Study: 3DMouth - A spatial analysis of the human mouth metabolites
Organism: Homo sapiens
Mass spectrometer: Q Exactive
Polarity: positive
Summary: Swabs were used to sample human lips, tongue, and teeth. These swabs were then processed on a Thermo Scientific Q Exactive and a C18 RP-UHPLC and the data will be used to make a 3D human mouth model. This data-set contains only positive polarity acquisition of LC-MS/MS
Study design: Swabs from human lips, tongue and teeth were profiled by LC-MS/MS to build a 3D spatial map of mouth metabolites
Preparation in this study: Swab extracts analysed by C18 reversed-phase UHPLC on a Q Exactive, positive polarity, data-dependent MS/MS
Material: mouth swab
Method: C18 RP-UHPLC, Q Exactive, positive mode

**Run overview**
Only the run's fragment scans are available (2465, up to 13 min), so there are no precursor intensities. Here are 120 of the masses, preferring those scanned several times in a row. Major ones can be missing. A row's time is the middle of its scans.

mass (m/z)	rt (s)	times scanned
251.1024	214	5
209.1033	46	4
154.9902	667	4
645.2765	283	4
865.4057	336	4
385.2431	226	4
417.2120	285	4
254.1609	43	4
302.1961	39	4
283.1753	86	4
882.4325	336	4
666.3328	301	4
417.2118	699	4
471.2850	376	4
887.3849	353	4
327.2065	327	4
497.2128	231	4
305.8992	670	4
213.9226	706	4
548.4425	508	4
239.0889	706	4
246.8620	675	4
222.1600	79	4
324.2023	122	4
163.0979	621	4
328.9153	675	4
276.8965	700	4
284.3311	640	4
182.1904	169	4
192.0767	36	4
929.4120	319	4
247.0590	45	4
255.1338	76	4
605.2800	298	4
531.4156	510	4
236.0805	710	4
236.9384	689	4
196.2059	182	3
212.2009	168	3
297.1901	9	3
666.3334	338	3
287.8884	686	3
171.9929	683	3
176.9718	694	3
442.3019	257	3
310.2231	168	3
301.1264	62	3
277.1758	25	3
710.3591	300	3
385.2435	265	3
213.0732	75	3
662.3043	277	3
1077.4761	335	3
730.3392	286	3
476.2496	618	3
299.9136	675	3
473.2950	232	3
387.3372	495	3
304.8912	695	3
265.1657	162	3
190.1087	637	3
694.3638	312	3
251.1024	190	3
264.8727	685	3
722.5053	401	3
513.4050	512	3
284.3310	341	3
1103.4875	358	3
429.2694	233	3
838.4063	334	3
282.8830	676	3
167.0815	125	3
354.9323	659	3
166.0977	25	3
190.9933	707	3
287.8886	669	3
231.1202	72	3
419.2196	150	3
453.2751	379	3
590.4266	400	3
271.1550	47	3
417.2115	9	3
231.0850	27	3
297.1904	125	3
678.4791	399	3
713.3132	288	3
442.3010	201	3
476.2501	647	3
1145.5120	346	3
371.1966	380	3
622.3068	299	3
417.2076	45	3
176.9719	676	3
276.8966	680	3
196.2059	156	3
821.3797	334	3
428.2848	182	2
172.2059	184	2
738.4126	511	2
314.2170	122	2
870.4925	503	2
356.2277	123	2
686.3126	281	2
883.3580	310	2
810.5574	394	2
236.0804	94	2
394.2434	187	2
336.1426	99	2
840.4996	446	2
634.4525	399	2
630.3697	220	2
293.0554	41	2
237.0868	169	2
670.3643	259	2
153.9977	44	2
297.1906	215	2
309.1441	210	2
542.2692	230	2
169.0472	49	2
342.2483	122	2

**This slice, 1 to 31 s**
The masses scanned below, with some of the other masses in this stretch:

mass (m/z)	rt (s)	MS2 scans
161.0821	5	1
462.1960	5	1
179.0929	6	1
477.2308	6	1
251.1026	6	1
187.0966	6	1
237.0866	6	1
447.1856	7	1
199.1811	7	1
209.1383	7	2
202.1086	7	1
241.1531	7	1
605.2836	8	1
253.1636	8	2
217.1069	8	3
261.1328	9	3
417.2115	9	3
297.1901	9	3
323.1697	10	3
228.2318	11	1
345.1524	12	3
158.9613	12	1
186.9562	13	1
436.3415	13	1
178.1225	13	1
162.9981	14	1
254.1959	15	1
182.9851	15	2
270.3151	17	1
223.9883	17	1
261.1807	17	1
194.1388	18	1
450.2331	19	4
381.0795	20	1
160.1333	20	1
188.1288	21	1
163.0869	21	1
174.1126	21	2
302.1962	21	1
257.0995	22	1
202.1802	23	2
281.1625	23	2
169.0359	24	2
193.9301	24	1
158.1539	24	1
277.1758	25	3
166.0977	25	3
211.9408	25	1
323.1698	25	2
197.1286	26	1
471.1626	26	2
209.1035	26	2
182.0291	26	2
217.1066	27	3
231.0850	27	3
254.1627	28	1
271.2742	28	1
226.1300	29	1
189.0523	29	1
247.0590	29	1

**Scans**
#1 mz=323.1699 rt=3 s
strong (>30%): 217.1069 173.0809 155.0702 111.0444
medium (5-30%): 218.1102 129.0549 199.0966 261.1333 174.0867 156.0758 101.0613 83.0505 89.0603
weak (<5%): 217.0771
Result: The ion is C14H27O8+.
Peaks: m/z 83.0505 C5H7O+; m/z 89.0603 C4H9O2+; m/z 101.0613 C5H9O2+; m/z 111.0444 C6H7O2+; m/z 129.0549 C6H9O3+ (loss of C8H18O5); m/z 217.1069 C10H17O5+ (loss of C4H10O3); m/z 261.1333 C12H21O6+ (loss of C2H6O2)

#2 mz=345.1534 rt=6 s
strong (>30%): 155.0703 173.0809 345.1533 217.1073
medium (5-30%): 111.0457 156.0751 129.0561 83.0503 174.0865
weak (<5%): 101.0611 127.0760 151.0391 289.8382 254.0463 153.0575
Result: The ion is C16H25O8+.
Peaks: m/z 83.0503 C5H7O+; m/z 101.0611 C5H9O2+; m/z 111.0457 C6H7O2+; m/z 127.0760 C7H11O2+; m/z 129.0561 C6H9O3+; m/z 217.1073 C10H17O5+ (loss of C6H8O3); m/z 345.1533 C16H25O8+ precursor

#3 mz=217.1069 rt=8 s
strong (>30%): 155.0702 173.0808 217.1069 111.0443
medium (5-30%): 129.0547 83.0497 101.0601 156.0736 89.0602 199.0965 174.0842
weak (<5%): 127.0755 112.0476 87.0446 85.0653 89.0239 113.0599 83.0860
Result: The ion is C10H17O5+. May be an in-source fragment.
Peaks: m/z 83.0497 C5H7O+ (loss of C5H10O4); m/z 89.0602 C4H9O2+ (loss of C6H8O3); m/z 101.0601 C5H9O2+ (loss of C5H8O3); m/z 111.0443 C6H7O2+ (loss of C4H10O3); m/z 127.0755 C7H11O2+ (loss of C3H6O3); m/z 129.0547 C6H9O3+ (loss of C4H8O2); m/z 199.0965 C10H15O4+ (loss of H2O); m/z 217.1069 C10H17O5+ precursor

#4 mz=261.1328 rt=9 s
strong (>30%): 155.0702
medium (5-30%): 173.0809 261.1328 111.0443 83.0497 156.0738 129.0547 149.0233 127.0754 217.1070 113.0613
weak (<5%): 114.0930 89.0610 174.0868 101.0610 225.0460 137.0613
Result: Likely magnesium adduct ion: MgC12H19N3O2+.

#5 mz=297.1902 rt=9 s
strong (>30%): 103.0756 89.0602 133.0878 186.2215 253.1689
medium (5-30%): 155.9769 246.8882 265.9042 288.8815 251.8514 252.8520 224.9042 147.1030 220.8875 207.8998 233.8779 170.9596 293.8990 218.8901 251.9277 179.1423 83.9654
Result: [M+H]+ of C13H28O7; best candidate, uncertain: hexaethylene glycol monomethyl ether, COCCOCCOCCOCCOCCOCCO. This scan alone may not settle the call.
Peaks: m/z 89.0602 C4H9O2+; m/z 103.0756 C5H11O2+ (loss of C8H18O5); m/z 147.1030 C7H15O3+ (loss of C6H14O4); m/z 179.1423 C12H19O+
Structure candidates for C13H28O7 [M+H]+, most likely first: 0.52 hexaethylene glycol monomethyl ether, COCCOCCOCCOCCOCCOCCO; 0.48 none of these

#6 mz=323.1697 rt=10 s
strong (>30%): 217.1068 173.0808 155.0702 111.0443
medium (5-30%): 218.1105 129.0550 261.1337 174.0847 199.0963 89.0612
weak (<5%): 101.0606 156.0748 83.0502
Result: The ion is C14H27O8+.
Peaks: m/z 89.0612 C4H9O2+; m/z 111.0443 C6H7O2+; m/z 129.0550 C6H9O3+ (loss of C8H18O5); m/z 217.1068 C10H17O5+ (loss of C4H10O3); m/z 261.1337 C12H21O6+ (loss of C2H6O2)

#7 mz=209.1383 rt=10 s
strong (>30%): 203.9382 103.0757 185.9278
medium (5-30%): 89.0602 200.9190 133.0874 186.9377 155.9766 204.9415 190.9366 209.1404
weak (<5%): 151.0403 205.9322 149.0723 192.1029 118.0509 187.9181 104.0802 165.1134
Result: The ion is C9H21O5+. Some main peaks are unassigned, so the spectrum may be mixed.

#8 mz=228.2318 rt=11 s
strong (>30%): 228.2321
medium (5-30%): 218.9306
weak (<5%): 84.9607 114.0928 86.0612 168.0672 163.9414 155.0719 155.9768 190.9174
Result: Best ion formula, uncertain: C14H30NO+. This scan alone may not settle the call.

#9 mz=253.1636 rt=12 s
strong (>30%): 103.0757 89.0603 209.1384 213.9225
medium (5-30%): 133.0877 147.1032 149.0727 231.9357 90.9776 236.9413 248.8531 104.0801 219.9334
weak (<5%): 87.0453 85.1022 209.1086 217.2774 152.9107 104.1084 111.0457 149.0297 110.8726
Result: [M+H]+ of C11H24O6; a weak lead is 2,5,8,11,14-Pentaoxahexadecan-16-ol, COCCOCCOCCOCCOCCO or something close to it.
Peaks: m/z 85.1022 C6H13+ (loss of C5H12O6); m/z 87.0453 C4H7O2+; m/z 89.0603 C4H9O2+ (loss of C7H16O4); m/z 103.0757 C5H11O2+ (loss of C6H14O4); m/z 147.1032 C7H15O3+ (loss of C4H10O3); m/z 209.1384 C9H21O5+ (loss of C2H4O)
Structure candidates for C11H24O6 [M+H]+, most likely first: 0.39 2,5,8,11,14-Pentaoxahexadecan-16-ol, COCCOCCOCCOCCOCCO; 0.61 none of these

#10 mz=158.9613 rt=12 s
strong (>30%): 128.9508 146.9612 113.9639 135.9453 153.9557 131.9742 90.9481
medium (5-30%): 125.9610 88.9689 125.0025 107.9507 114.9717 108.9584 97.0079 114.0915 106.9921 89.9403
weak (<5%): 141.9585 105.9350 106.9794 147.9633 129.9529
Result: Likely salt cluster ion.

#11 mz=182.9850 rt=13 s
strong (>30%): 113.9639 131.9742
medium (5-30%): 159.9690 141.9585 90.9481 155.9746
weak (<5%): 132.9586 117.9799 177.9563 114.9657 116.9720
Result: Likely inorganic or metal-containing ion.

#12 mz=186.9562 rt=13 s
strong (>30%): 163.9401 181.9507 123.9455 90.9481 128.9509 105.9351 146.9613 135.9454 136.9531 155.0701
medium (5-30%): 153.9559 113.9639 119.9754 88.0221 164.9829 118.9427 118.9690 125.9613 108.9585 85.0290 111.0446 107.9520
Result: Likely inorganic or metal-containing ion.

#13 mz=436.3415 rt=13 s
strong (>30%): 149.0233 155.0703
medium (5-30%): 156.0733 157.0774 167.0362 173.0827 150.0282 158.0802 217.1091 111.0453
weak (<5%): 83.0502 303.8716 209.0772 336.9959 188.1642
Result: Likely formula C26H42O4 ([M+NH4]+, ion C26H46NO4+). Likely class: Benzene and substituted derivatives. This scan alone may not settle the call.
Peaks: m/z 83.0502 C5H7O+; m/z 111.0453 C6H7O2+; m/z 149.0233 C8H5O3+; m/z 167.0362 C8H7O4+
Structure candidates for C26H42O4 [M+NH4]+, most likely first: 0.07 Dinonyl phthalate, CCCCCCCCCOC(=O)c1ccccc1C(=O)OCCCCCCCCC; 0.03 dinonan-2-yl benzene-1,3-dicarboxylate, CCCCCCCC(C)OC(=O)c1cccc(C(=O)OC(C)CCCCCCC)c1; 0.90 none of these

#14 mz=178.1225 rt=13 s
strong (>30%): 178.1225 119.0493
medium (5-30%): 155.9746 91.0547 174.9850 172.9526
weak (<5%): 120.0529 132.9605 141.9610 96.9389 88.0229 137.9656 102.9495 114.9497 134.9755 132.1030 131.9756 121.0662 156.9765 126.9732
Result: Best ion formula, uncertain: C11H16NO+.
Peaks: m/z 91.0547 C7H7+ (loss of C4H9NO); m/z 119.0493 C8H7O+ (loss of C3H9N); m/z 178.1225 C11H16NO+ precursor

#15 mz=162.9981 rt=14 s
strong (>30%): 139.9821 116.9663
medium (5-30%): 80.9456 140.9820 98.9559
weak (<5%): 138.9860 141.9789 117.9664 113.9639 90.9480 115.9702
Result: Likely inorganic or metal-containing ion.

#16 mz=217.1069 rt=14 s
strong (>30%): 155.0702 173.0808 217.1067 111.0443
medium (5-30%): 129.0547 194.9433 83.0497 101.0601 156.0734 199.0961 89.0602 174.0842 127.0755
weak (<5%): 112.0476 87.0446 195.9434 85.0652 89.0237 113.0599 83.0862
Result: The ion is C10H17O5+. May be an in-source fragment.
Peaks: m/z 83.0497 C5H7O+ (loss of C5H10O4); m/z 89.0602 C4H9O2+ (loss of C6H8O3); m/z 101.0601 C5H9O2+ (loss of C5H8O3); m/z 111.0443 C6H7O2+ (loss of C4H10O3); m/z 127.0755 C7H11O2+ (loss of C3H6O3); m/z 129.0547 C6H9O3+ (loss of C4H8O2); m/z 199.0961 C10H15O4+ (loss of H2O); m/z 217.1067 C10H17O5+ precursor

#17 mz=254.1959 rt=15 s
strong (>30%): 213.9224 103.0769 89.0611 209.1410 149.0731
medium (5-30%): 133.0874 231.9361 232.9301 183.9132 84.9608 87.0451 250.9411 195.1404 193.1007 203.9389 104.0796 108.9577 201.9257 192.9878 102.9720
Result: Best ion formula, uncertain: C11H28NO5+. Some main peaks are unassigned, so the spectrum may be mixed.

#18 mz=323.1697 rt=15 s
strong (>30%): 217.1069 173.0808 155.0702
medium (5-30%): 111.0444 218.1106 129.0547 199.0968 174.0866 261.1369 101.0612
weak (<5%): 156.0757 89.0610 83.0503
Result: The ion is C14H27O8+. Likely class: Fatty Acyls.
Peaks: m/z 89.0610 C4H9O2+; m/z 101.0612 C5H9O2+; m/z 111.0444 C6H7O2+; m/z 129.0547 C6H9O3+ (loss of C8H18O5); m/z 217.1069 C10H17O5+ (loss of C4H10O3); m/z 261.1369 C12H21O6+ (loss of C2H6O2)

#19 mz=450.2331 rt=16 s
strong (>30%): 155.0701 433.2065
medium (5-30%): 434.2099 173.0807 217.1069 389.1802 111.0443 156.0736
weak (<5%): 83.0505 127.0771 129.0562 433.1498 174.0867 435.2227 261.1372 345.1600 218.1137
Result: Likely 1,4,7,14,17,20-hexaoxacyclohexacosane-8,13,21,26-tetrone, O=C1CCCCC(=O)OCCOCCOC(=O)CCCCC(=O)OCCOCCO1 (C20H32O10, [M+NH4]+). Likely class: Carboxylic acids and derivatives.
Peaks: m/z 83.0505 C5H7O+; m/z 111.0443 C6H7O2+; m/z 217.1069 C10H17O5+; m/z 389.1802 C18H29O9+ (loss of C2H7NO); m/z 433.2065 C20H33O10+ (loss of NH3)
Structure candidates for C20H32O10 [M+NH4]+, most likely first: 0.74 1,4,7,14,17,20-hexaoxacyclohexacosane-8,13,21,26-tetrone, O=C1CCCCC(=O)OCCOCCOC(=O)CCCCC(=O)OCCOCCO1; 0.26 none of these

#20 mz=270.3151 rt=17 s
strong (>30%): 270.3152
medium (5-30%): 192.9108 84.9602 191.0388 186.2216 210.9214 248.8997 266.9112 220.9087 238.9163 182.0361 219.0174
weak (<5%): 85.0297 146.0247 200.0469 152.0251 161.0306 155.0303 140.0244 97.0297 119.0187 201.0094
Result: Best ion formula, uncertain: C18H40N+. This scan alone may not settle the call.

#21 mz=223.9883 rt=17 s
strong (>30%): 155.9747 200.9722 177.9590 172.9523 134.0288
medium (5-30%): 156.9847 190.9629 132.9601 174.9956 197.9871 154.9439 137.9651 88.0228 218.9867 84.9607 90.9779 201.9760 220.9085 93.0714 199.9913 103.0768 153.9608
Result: Likely inorganic or metal-containing ion.

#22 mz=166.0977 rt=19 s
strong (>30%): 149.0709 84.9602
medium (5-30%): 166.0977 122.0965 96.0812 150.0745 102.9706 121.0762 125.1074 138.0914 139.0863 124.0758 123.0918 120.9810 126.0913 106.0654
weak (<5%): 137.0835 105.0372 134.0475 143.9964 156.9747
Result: Likely formula C8H11N3O ([M+H]+, ion C8H12N3O+).
Peaks: m/z 96.0812 C6H10N+ (loss of C2H2N2O); m/z 106.0654 C7H8N+ (loss of CH4N2O); m/z 121.0762 C7H9N2+ (loss of CH3NO); m/z 123.0918 C7H11N2+ (loss of HNCO); m/z 124.0758 C7H10NO+ (loss of CH2N2); m/z 126.0913 C7H12NO+ (loss of CN2); m/z 139.0863 C7H11N2O+ (loss of HCN); m/z 149.0709 C8H9N2O+ (loss of NH3); m/z 166.0977 C8H12N3O+ precursor
Structure candidates for C8H11N3O [M+H]+, most likely first: 0.17 (3-amino-4-methylphenyl)urea, Cc1ccc(NC(N)=O)cc1N; 0.03 (5-amino-2-methylphenyl)urea, Cc1ccc(N)cc1NC(N)=O; 0.80 none of these

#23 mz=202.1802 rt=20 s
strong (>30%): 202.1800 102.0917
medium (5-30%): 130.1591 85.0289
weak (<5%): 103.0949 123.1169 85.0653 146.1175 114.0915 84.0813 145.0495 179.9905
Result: C11H23NO2, [M+H]+: 4-Hydroxy-1-(2-hydroxyethyl)-2,2,6,6-tetramethylpiperidine or an isomer (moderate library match). CC1(C)CC(O)CC(C)(C)N1CCO.
Peaks: m/z 84.0813 C5H10N+ (loss of C6H14O2); m/z 85.0653 C5H9O+ (loss of C6H15NO); m/z 102.0917 C5H12NO+ (loss of C6H12O); m/z 123.1169 C9H15+; m/z 146.1175 C7H16NO2+ (loss of C4H8); m/z 202.1800 C11H24NO2+ precursor

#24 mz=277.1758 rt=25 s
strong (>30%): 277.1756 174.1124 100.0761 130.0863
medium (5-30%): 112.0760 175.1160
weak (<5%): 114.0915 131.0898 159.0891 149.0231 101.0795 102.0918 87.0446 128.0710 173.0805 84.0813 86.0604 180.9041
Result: Likely formula C12H24N2O5 ([M+H]+, ion C12H25N2O5+). Likely class: Oxazinanes.
Peaks: m/z 100.0761 C5H10NO+ (loss of C7H15NO4); m/z 112.0760 C6H10NO+ (loss of C6H15NO4); m/z 114.0915 C6H12NO+ (loss of C6H13NO4); m/z 130.0863 C6H12NO2+ (loss of C6H13NO3); m/z 174.1124 C8H16NO3+ (loss of C4H9NO2); m/z 277.1756 C12H25N2O5+ precursor
Structure candidates for C12H24N2O5 [M+H]+, most likely first: 0.15 [O-][N+]1(CCOCC[N+]2([O-])CCOCC2)CCOCC1 (in silico); 0.04 4-[2-(2-morpholin-4-yloxyethoxy)ethoxy]morpholine, C(CON1CCOCC1)OCCON1CCOCC1; 0.81 none of these

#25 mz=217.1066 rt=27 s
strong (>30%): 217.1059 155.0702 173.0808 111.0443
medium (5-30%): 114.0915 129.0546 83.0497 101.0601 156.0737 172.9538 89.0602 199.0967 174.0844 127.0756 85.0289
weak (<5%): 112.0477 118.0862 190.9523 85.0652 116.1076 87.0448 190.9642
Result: The ion is C10H17O5+.
Peaks: m/z 83.0497 C5H7O+ (loss of C5H10O4); m/z 85.0289 C4H5O2+ (loss of C6H12O3); m/z 89.0602 C4H9O2+ (loss of C6H8O3); m/z 101.0601 C5H9O2+ (loss of C5H8O3); m/z 111.0443 C6H7O2+ (loss of C4H10O3); m/z 127.0756 C7H11O2+ (loss of C3H6O3); m/z 129.0546 C6H9O3+ (loss of C4H8O2); m/z 199.0967 C10H15O4+ (loss of H2O); m/z 217.1059 C10H17O5+ precursor

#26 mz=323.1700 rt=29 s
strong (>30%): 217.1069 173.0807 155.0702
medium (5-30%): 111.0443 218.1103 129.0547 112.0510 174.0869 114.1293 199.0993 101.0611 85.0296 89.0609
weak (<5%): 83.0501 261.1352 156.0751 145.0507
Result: The ion is C14H27O8+. Likely class: Fatty Acyls.
Peaks: m/z 85.0296 C4H5O2+; m/z 89.0609 C4H9O2+; m/z 101.0611 C5H9O2+; m/z 111.0443 C6H7O2+; m/z 129.0547 C6H9O3+ (loss of C8H18O5); m/z 217.1069 C10H17O5+ (loss of C4H10O3)

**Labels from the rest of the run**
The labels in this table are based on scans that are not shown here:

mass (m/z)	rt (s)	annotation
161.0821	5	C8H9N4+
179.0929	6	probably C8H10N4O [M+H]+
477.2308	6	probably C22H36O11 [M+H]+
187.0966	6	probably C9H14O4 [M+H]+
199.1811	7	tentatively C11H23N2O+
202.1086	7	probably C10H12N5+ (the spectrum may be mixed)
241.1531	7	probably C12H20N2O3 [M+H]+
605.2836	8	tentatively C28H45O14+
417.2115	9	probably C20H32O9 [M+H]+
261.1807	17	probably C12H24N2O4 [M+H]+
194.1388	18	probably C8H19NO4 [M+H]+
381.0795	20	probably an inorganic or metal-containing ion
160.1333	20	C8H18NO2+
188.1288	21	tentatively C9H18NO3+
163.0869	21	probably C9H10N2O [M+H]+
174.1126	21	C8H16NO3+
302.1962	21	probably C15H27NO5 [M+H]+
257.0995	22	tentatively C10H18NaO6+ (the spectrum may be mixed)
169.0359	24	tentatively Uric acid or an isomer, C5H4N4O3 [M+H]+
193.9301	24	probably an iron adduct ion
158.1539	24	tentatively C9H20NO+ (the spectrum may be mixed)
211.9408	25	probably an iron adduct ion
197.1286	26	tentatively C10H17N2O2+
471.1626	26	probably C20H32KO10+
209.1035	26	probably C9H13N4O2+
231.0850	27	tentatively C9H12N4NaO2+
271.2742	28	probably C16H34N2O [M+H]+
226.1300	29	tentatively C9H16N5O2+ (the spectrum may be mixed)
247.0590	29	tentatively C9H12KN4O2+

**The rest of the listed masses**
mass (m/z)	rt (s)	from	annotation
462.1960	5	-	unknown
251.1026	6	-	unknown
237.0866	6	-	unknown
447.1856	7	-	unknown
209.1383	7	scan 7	probably C9H21O5+ (the spectrum may be mixed)
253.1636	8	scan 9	tentatively 2,5,8,11,14-Pentaoxahexadecan-16-ol or an isomer, C11H24O6 [M+H]+, usually a lab contaminant
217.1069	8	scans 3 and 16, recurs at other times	C10H17O5+ (perhaps background, or a peak's tail)
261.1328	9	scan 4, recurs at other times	probably a magnesium adduct ion (perhaps background, or a peak's tail)
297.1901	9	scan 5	tentatively hexaethylene glycol monomethyl ether, C13H28O7 [M+H]+, usually a lab contaminant
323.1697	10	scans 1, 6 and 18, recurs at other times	C14H27O8+ (perhaps background, or a peak's tail)
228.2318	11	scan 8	tentatively C14H30NO+
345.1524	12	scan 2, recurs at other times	C16H25O8+ (perhaps background, or a peak's tail)
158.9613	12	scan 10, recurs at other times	probably a salt cluster ion (perhaps background, or a peak's tail)
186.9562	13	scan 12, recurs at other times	probably an inorganic or metal-containing ion (perhaps background, or a peak's tail)
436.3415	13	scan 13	probably C26H42O4 [M+NH4]+
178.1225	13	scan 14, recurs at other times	tentatively C11H16NO+ (perhaps background, or a peak's tail)
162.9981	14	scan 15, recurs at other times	probably an inorganic or metal-containing ion (perhaps background, or a peak's tail)
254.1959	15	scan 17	tentatively C11H28NO5+ (the spectrum may be mixed)
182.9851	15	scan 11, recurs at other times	probably an inorganic or metal-containing ion (perhaps background, or a peak's tail)
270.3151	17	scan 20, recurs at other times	tentatively C18H40N+ (perhaps background, or a peak's tail)
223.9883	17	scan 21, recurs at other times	probably an inorganic or metal-containing ion (perhaps background, or a peak's tail)
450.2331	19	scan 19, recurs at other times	likely 1,4,7,14,17,20-hexaoxacyclohexacosane-8,13,21,26-tetrone, C20H32O10 [M+NH4]+, usually a lab contaminant (perhaps background, or a peak's tail)
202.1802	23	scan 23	tentatively 4-Hydroxy-1-(2-hydroxyethyl)-2,2,6,6-tetramethylpiperidine or an isomer, C11H23NO2 [M+H]+, usually a lab contaminant
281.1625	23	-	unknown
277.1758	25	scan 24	probably C12H24N2O5 [M+H]+
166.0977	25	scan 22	probably C8H11N3O [M+H]+
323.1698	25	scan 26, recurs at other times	C14H27O8+ (perhaps background, or a peak's tail)
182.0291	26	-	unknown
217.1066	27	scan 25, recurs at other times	C10H17O5+ (perhaps background, or a peak's tail)
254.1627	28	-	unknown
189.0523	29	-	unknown